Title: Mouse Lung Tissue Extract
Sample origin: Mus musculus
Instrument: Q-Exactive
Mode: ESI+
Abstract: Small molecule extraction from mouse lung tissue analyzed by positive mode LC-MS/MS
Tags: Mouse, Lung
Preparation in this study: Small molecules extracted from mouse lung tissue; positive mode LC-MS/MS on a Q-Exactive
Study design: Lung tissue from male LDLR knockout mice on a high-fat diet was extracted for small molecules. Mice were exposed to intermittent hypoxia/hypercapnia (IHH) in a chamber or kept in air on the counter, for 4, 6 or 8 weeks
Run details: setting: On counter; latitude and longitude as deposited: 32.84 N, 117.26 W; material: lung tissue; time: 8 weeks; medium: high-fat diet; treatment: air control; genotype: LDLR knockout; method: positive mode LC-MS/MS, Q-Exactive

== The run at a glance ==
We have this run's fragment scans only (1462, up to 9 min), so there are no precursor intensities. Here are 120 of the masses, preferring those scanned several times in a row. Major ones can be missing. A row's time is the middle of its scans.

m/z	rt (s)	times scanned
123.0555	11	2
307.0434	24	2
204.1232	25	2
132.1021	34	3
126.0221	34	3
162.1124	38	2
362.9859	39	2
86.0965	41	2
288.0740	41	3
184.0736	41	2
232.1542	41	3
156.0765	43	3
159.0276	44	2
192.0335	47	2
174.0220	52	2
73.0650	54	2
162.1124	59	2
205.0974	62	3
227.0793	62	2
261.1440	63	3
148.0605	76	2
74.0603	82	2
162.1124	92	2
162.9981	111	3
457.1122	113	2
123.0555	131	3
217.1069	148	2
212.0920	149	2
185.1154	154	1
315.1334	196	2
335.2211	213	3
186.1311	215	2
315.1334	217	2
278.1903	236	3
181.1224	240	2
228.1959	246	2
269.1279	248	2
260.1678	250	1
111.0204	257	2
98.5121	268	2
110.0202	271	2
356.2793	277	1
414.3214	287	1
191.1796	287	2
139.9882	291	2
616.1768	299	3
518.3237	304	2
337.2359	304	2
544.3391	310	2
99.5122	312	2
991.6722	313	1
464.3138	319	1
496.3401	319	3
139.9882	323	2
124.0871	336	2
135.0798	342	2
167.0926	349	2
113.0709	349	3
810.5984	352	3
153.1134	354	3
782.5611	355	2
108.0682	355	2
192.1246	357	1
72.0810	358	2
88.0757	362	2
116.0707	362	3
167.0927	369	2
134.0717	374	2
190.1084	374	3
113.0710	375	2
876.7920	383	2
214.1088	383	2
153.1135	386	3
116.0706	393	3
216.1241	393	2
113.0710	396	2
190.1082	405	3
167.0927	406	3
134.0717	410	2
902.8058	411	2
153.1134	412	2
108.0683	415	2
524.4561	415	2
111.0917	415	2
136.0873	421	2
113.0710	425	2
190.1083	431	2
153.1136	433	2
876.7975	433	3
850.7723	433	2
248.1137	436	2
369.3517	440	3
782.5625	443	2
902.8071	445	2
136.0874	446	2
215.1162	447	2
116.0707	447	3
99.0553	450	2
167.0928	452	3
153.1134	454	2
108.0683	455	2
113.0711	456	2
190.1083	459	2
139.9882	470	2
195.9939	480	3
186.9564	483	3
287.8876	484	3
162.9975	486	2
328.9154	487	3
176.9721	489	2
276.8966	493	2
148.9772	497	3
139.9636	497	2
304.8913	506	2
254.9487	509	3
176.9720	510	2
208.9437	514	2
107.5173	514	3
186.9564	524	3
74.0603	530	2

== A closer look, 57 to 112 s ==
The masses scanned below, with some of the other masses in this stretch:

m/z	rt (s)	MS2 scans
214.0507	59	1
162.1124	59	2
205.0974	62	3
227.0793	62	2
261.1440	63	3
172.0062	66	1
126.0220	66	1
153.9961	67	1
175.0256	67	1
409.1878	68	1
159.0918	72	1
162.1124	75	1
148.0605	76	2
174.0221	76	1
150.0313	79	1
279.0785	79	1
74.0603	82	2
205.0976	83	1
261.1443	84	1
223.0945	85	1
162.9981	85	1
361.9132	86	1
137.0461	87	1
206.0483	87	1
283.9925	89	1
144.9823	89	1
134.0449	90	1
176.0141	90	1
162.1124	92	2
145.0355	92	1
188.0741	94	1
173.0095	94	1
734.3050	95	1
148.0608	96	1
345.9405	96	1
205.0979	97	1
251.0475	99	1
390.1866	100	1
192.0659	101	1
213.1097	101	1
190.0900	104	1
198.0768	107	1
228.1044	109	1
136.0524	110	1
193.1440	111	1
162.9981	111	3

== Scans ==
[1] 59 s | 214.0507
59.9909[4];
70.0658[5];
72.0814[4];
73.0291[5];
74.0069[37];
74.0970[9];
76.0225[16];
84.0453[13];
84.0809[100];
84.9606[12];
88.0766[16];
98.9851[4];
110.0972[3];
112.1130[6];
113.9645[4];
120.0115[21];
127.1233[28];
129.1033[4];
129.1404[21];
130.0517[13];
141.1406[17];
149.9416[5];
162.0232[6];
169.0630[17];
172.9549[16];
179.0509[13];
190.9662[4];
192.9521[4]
Tentatively N-acetyl-dl-methionine, CSCCC(NC(C)=O)C(=O)O (C7H13NO3S, [M+Na]+). (p = 0.62). Class: Carboxylic acids and derivatives. This ion alone may not settle the call.
Peak formulas, by exact mass:
- 162.0232: C5H8NO3S+ loss of C2H5Na
- 120.0115: C3H6NO2S+ loss of C4H7NaO
- 88.0766: C4H10NO+
- 84.0809: C5H10N+
- 84.0453: C4H6NO+
- 76.0225: C2H6NS+
- 74.0970: C4H12N+
- 74.0069: C2H4NS+
- 73.0291: C3H5O2+
- 72.0814: C4H10N+
- 70.0658: C4H8N+

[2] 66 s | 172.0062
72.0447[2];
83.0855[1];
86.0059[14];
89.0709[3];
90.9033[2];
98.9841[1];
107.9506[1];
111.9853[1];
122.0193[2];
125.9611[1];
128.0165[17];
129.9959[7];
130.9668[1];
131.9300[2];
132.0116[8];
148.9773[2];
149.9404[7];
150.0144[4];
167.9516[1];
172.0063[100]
Likely formula C6H5NO3S ([M+H]+, ion C6H6NO3S+). (p = 0.94).
Structure candidates for C6H5NO3S [M+H]+, most likely first:
- 2-acetyl-1,3-thiazole-5-carboxylic acid, CC(=O)c1ncc(C(=O)O)s1 (0.30)
- something else (0.70)
Peak formulas, by exact mass:
- 172.0063: C6H6NO3S+ (precursor)
- 129.9959: C4H4NO2S+ loss of C2H2O
- 128.0165: C5H6NOS+ loss of CO2
- 111.9853: C4H2NOS+ loss of C2H4O2
- 86.0059: C3H4NS+ loss of C3H2O3
- 72.0447: C3H6NO+ loss of C3O2S

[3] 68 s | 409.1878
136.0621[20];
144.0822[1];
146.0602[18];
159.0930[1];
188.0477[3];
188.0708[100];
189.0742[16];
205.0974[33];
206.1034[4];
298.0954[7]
The ion is C22H25N4O4+. (p = 0.99). Class: Indoles and derivatives.
Peak formulas, by exact mass:
- 205.0974: C11H13N2O2+
- 188.0708: C11H10NO2+
- 146.0602: C9H8NO+

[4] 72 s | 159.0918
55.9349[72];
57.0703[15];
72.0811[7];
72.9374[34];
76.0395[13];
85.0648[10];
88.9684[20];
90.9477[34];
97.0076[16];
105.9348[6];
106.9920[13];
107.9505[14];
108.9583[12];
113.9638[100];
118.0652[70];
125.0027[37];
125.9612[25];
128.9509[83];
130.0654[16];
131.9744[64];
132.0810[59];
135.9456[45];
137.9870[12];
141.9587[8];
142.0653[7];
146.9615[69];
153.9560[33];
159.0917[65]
Best ion formula, uncertain: C10H11N2+. Some main peaks are unassigned, so the spectrum may be mixed.

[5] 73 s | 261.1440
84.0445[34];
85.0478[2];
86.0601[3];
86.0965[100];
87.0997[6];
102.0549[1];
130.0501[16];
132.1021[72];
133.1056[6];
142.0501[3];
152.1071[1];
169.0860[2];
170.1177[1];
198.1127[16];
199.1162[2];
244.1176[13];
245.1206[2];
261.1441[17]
[M+H]+, C11H20N2O5, CC(C)CC(NC(=O)CCC(N)C(=O)O)C(=O)O, gamma-Glutamylleucine [level 2] Stereochemistry is not determined. Belongs to Carboxylic acids and derivatives.
Peak formulas, by exact mass:
- 261.1441: C11H21N2O5+ (precursor)
- 244.1176: C11H18NO5+ loss of NH3
- 198.1127: C10H16NO3+ loss of CH5NO2
- 170.1177: C9H16NO2+ loss of C2H5NO3
- 169.0860: C9H13O3+ loss of C2H8N2O2
- 152.1071: C9H14NO+
- 142.0501: C6H8NO3+
- 132.1021: C6H14NO2+
- 130.0501: C5H8NO3+
- 102.0549: C4H8NO2+
- 86.0965: C5H12N+
- 86.0601: C4H8NO+
- 84.0445: C4H6NO+

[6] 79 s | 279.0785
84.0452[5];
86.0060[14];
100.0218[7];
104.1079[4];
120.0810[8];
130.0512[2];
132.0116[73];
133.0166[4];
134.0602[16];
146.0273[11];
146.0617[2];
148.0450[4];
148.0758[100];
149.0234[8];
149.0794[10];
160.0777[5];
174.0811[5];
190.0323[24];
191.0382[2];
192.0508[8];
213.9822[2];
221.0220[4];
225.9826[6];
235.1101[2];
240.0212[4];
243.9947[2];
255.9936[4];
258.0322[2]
Tentatively O=C(O)C1CSC(Cc2c[nH]c3ccc(O)cc23)N1 (C13H14N2O3S, [M+H]+). (p = 0.64).
Structure candidates for C13H14N2O3S [M+H]+, most likely first:
- O=C(O)C1CSC(Cc2c[nH]c3ccc(O)cc23)N1 (0.64)
- something else (0.36)
Peak formulas, by exact mass:
- 190.0323: C10H8NOS+ loss of C3H7NO2
- 149.0234: C8H5O3+
- 148.0758: C9H10NO+
- 146.0273: C5H8NO2S+
- 134.0602: C8H8NO+
- 132.0116: C4H6NO2S+
- 120.0810: C8H10N+
- 100.0218: C4H6NS+
- 86.0060: C3H4NS+
- 84.0452: C4H6NO+

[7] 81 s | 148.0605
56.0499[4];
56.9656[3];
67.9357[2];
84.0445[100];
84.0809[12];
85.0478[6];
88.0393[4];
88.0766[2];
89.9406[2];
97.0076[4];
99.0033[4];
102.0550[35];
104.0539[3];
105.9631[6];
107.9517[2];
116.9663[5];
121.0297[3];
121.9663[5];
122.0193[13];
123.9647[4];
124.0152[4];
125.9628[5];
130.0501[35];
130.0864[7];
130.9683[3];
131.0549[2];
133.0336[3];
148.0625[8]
[M+H]+ of C5H9NO4, probably glutamic acid, NC(CCC(=O)O)C(=O)O. (p = 0.90). Class: Carboxylic acids and derivatives.
Structure candidates for C5H9NO4 [M+H]+, most likely first:
- glutamic acid, NC(CCC(=O)O)C(=O)O (0.90)
- something else (0.10)
Peak formulas, by exact mass:
- 130.0501: C5H8NO3+ loss of H2O
- 102.0550: C4H8NO2+ loss of CH2O2
- 84.0445: C4H6NO+ loss of CH2O2 + H2O
- 56.0499: C3H6N+ loss of C2H4O4

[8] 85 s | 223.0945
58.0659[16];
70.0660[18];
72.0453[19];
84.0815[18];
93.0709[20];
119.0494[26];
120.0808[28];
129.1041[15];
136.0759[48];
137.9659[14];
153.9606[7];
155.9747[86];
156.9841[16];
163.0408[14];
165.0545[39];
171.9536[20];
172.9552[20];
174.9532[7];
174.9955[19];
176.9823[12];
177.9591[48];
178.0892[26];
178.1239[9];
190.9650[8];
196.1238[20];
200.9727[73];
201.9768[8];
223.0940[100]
Low-mass fragments fit 120.0808 C8H10N+, 93.0709 C7H9+, 84.0815 C5H10N+, 72.0453 C3H6NO+, 70.0660 C4H8N+, 58.0659 C3H8N+. Possible markers: 120.0808 (phenylalanine immonium), 84.0815 (lysine or pipecolate immonium), 70.0660 (proline immonium). Formula: undetermined. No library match.

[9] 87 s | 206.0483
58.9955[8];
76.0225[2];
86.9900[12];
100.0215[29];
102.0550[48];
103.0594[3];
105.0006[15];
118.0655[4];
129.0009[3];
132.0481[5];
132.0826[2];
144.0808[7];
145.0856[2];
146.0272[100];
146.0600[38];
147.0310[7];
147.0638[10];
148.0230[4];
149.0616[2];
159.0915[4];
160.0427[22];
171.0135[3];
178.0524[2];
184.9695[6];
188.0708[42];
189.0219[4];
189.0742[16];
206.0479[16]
Likely formula C7H11NO4S ([M+H]+, ion C7H12NO4S+). (p = 0.99). Class: Carboxylic acids and derivatives.
Structure candidates for C7H11NO4S [M+H]+, most likely first:
- CC1(CC(=O)O)NC(C(=O)O)CS1 (in silico) (0.08)
- COC(=O)C1(C)NC(C(=O)O)CS1 (in silico) (0.04)
- something else (0.88)
Peak formulas, by exact mass:
- 206.0479: C7H12NO4S+ (precursor)
- 160.0427: C6H10NO2S+ loss of CH2O2
- 146.0272: C5H8NO2S+ loss of C2H4O2
- 132.0481: C5H10NOS+ loss of C2H2O3
- 105.0006: C3H5O2S+
- 102.0550: C4H8NO2+
- 100.0215: C4H6NS+
- 86.9900: C3H3OS+
- 58.9955: C2H3S+

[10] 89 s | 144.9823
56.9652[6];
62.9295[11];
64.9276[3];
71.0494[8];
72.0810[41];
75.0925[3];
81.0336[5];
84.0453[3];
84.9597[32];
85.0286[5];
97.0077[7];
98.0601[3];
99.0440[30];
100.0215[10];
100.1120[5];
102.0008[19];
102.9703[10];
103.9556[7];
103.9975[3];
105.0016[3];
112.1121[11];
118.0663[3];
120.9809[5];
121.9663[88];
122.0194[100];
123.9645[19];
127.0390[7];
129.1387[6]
Likely inorganic or metal-containing ion. This scan alone may not settle the call. (p = 0.78)

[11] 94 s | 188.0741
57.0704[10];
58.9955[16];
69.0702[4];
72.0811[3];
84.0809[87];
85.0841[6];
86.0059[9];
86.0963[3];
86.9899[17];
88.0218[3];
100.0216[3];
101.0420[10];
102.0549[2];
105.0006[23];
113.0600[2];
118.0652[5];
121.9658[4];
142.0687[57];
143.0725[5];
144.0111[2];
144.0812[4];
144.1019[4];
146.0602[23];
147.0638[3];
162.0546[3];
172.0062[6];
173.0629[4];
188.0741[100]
The ion is C8H14NO2S+. (p = 0.97). Class: Carboxylic acids and derivatives.
Peak formulas, by exact mass:
- 188.0741: C8H14NO2S+ (precursor)
- 144.1019: C7H14NO2+ loss of CS
- 142.0687: C7H12NS+ loss of CH2O2
- 118.0652: C8H8N+
- 105.0006: C3H5O2S+ loss of C5H9N
- 101.0420: C5H9S+ loss of C3H5NO2
- 86.9899: C3H3OS+
- 86.0059: C3H4NS+
- 84.0809: C5H10N+
- 69.0702: C5H9+
- 58.9955: C2H3S+
- 57.0704: C4H9+

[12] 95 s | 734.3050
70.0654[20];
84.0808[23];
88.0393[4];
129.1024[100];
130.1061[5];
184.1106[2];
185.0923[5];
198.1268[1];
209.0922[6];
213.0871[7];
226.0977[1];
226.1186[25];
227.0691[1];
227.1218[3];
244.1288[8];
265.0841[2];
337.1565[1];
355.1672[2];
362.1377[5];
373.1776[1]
The ion is C29H48N7O13S+. (p = 0.95). Class: Polypeptides.
Peak formulas, by exact mass:
- 244.1288: C10H18N3O4+
- 226.1186: C10H16N3O3+
- 209.0922: C10H13N2O3+
- 185.0923: C8H13N2O3+
- 129.1024: C6H13N2O+
- 88.0393: C3H6NO2+
- 84.0808: C5H10N+
- 70.0654: C4H8N+

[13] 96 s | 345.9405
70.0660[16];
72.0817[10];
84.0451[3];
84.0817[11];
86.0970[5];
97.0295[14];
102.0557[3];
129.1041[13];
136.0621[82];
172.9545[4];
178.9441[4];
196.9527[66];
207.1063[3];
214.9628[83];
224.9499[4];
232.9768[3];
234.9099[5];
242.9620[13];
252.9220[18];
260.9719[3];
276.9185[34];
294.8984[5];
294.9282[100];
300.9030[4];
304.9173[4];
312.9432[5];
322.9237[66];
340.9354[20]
Likely inorganic or metal-containing ion. (p = 0.80)

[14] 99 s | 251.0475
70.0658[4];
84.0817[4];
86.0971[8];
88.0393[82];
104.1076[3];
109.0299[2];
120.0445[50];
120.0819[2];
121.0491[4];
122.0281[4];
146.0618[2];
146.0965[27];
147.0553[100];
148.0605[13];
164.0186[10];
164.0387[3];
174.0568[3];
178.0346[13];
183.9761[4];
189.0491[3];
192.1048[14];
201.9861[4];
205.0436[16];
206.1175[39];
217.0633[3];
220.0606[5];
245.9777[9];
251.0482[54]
Likely formula C11H10N2O3S ([M+H]+, ion C11H11N2O3S+). (p = 0.90).
Peak formulas, by exact mass:
- 251.0482: C11H11N2O3S+ (precursor)
- 205.0436: C10H9N2OS+ loss of CH2O2
- 147.0553: C8H7N2O+
- 120.0445: C7H6NO+
- 88.0393: C3H6NO2+

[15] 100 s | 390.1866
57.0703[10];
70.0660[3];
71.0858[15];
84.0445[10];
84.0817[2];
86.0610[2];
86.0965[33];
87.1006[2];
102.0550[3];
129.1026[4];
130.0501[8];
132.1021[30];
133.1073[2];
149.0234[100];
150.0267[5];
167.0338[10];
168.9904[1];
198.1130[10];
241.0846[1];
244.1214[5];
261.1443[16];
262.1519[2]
Likely formula C16H27N3O8 ([M+H]+, ion C16H28N3O8+). (p = 0.98). Class: Carboxylic acids and derivatives.
Structure candidates for C16H27N3O8 [M+H]+, most likely first:
- CC(C)CC(NC(=O)CCC(N)C(=O)O)C(=O)NC(CCC(=O)O)C(=O)O (0.23)
- CC(C)CC(NC(=O)CCC(NC(=O)CCC(N)C(=O)O)C(=O)O)C(=O)O (in silico) (0.16)
- something else (0.61)
Peak formulas, by exact mass:
- 261.1443: C11H21N2O5+
- 198.1130: C10H16NO3+
- 167.0338: C8H7O4+
- 149.0234: C8H5O3+
- 132.1021: C6H14NO2+
- 130.0501: C5H8NO3+
- 86.0965: C5H12N+
- 84.0445: C4H6NO+
- 71.0858: C5H11+
- 57.0703: C4H9+

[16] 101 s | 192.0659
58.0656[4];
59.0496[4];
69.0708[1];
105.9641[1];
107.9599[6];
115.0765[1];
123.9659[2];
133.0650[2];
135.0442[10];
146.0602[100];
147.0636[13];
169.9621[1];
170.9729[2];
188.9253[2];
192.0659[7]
Likely formula C10H9NO3 ([M+H]+, ion C10H10NO3+). (p = 0.82).
Structure candidates for C10H9NO3 [M+H]+, most likely first:
- 5-hydroxyindole-3-acetic acid, O=C(O)Cc1c[nH]c2ccc(O)cc12 (0.49)
- something else (0.51)
Peak formulas, by exact mass:
- 192.0659: C10H10NO3+ (precursor)
- 146.0602: C9H8NO+ loss of CH2O2
- 135.0442: C8H7O2+ loss of C2H3NO

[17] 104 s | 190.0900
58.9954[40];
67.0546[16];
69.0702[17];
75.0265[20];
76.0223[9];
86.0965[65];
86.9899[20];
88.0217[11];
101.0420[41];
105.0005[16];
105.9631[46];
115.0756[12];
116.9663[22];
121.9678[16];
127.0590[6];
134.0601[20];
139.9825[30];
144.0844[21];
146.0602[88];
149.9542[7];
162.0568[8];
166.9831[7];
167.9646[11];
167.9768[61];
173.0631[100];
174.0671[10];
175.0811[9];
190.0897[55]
Likely formula C8H15NO2S ([M+H]+, ion C8H16NO2S+). (p = 0.99). Class: Carboxylic acids and derivatives.
Structure candidates for C8H15NO2S [M+H]+, most likely first:
- 2-(2-methylpropyl)-1,3-thiazolidine-4-carboxylic acid, CC(C)CC1NC(C(=O)O)CS1 (0.26)
- 2-butyl-1,3-thiazolidine-4-carboxylic acid, CCCCC1NC(C(=O)O)CS1 (0.11)
- something else (0.63)
Peak formulas, by exact mass:
- 190.0897: C8H16NO2S+ (precursor)
- 173.0631: C8H13O2S+ loss of NH3
- 144.0844: C7H14NS+ loss of CH2O2
- 115.0756: C6H11O2+ loss of C2H5NS
- 105.0005: C3H5O2S+ loss of C5H11N
- 101.0420: C5H9S+ loss of C3H7NO2
- 88.0217: C3H6NS+
- 86.9899: C3H3OS+
- 86.0965: C5H12N+
- 76.0223: C2H6NS+
- 75.0265: C3H7S+
- 69.0702: C5H9+
- 67.0546: C5H7+
- 58.9954: C2H3S+

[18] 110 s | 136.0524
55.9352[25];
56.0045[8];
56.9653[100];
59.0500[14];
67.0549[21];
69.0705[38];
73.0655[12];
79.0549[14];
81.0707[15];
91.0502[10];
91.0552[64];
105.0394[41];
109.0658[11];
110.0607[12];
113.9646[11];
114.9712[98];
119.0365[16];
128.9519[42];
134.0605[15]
Low-mass fragments fit 91.0552 C7H7+, 79.0549 C6H7+, 73.0655 C4H9O+, 69.0705 C5H9+, 67.0549 C5H7+, 59.0500 C3H7O+. Possible markers: 91.0552 (benzyl or tropylium). Formula: undetermined. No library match.

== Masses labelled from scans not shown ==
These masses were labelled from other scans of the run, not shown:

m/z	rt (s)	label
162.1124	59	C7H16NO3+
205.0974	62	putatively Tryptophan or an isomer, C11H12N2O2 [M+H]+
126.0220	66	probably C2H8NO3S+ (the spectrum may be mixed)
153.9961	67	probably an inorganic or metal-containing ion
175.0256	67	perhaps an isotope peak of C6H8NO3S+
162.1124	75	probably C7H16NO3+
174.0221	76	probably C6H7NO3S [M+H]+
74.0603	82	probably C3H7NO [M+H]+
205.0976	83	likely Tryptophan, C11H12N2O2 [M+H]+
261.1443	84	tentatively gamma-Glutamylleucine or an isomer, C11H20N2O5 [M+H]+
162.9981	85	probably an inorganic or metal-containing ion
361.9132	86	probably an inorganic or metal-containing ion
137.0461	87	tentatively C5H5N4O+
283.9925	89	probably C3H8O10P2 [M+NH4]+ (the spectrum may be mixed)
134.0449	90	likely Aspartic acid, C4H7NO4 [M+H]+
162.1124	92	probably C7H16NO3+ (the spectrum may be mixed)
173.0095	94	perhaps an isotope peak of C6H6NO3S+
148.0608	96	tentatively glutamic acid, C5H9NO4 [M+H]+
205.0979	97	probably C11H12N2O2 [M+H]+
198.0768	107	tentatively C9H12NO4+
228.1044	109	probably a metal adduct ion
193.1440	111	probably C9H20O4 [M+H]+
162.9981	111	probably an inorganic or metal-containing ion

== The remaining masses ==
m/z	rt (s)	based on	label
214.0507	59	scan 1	tentatively N-acetyl-dl-methionine, C7H13NO3S [M+Na]+
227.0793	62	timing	probably [M+Na]+ of the molecule that gives 205.0974 (putatively Tryptophan or an isomer)
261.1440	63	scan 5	putatively gamma-Glutamylleucine or an isomer, C11H20N2O5 [M+H]+
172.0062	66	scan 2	probably C6H5NO3S [M+H]+
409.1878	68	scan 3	C22H25N4O4+
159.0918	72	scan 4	tentatively C10H11N2+ (the spectrum may be mixed)
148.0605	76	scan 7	likely glutamic acid, C5H9NO4 [M+H]+
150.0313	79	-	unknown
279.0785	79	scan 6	tentatively O=C(O)C1CSC(Cc2c[nH]c3ccc(O)cc23)N1, C13H14N2O3S [M+H]+
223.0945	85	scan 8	unknown
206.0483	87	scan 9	probably C7H11NO4S [M+H]+
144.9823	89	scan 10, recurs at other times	probably an inorganic or metal-containing ion (perhaps background, or a peak's tail)
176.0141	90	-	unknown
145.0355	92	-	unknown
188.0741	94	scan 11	C8H14NO2S+
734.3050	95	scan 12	C29H48N7O13S+
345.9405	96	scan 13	probably an inorganic or metal-containing ion
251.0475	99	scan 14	probably C11H10N2O3S [M+H]+
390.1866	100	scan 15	probably C16H27N3O8 [M+H]+
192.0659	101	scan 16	probably C10H9NO3 [M+H]+
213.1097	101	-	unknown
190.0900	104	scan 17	probably C8H15NO2S [M+H]+
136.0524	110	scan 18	unknown

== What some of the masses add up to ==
- At 62 s, 2 masses probably come from one molecule, putatively Tryptophan or an isomer (C11H12N2O2): 205.0974 [M+H]+ and 227.0793 [M+Na]+.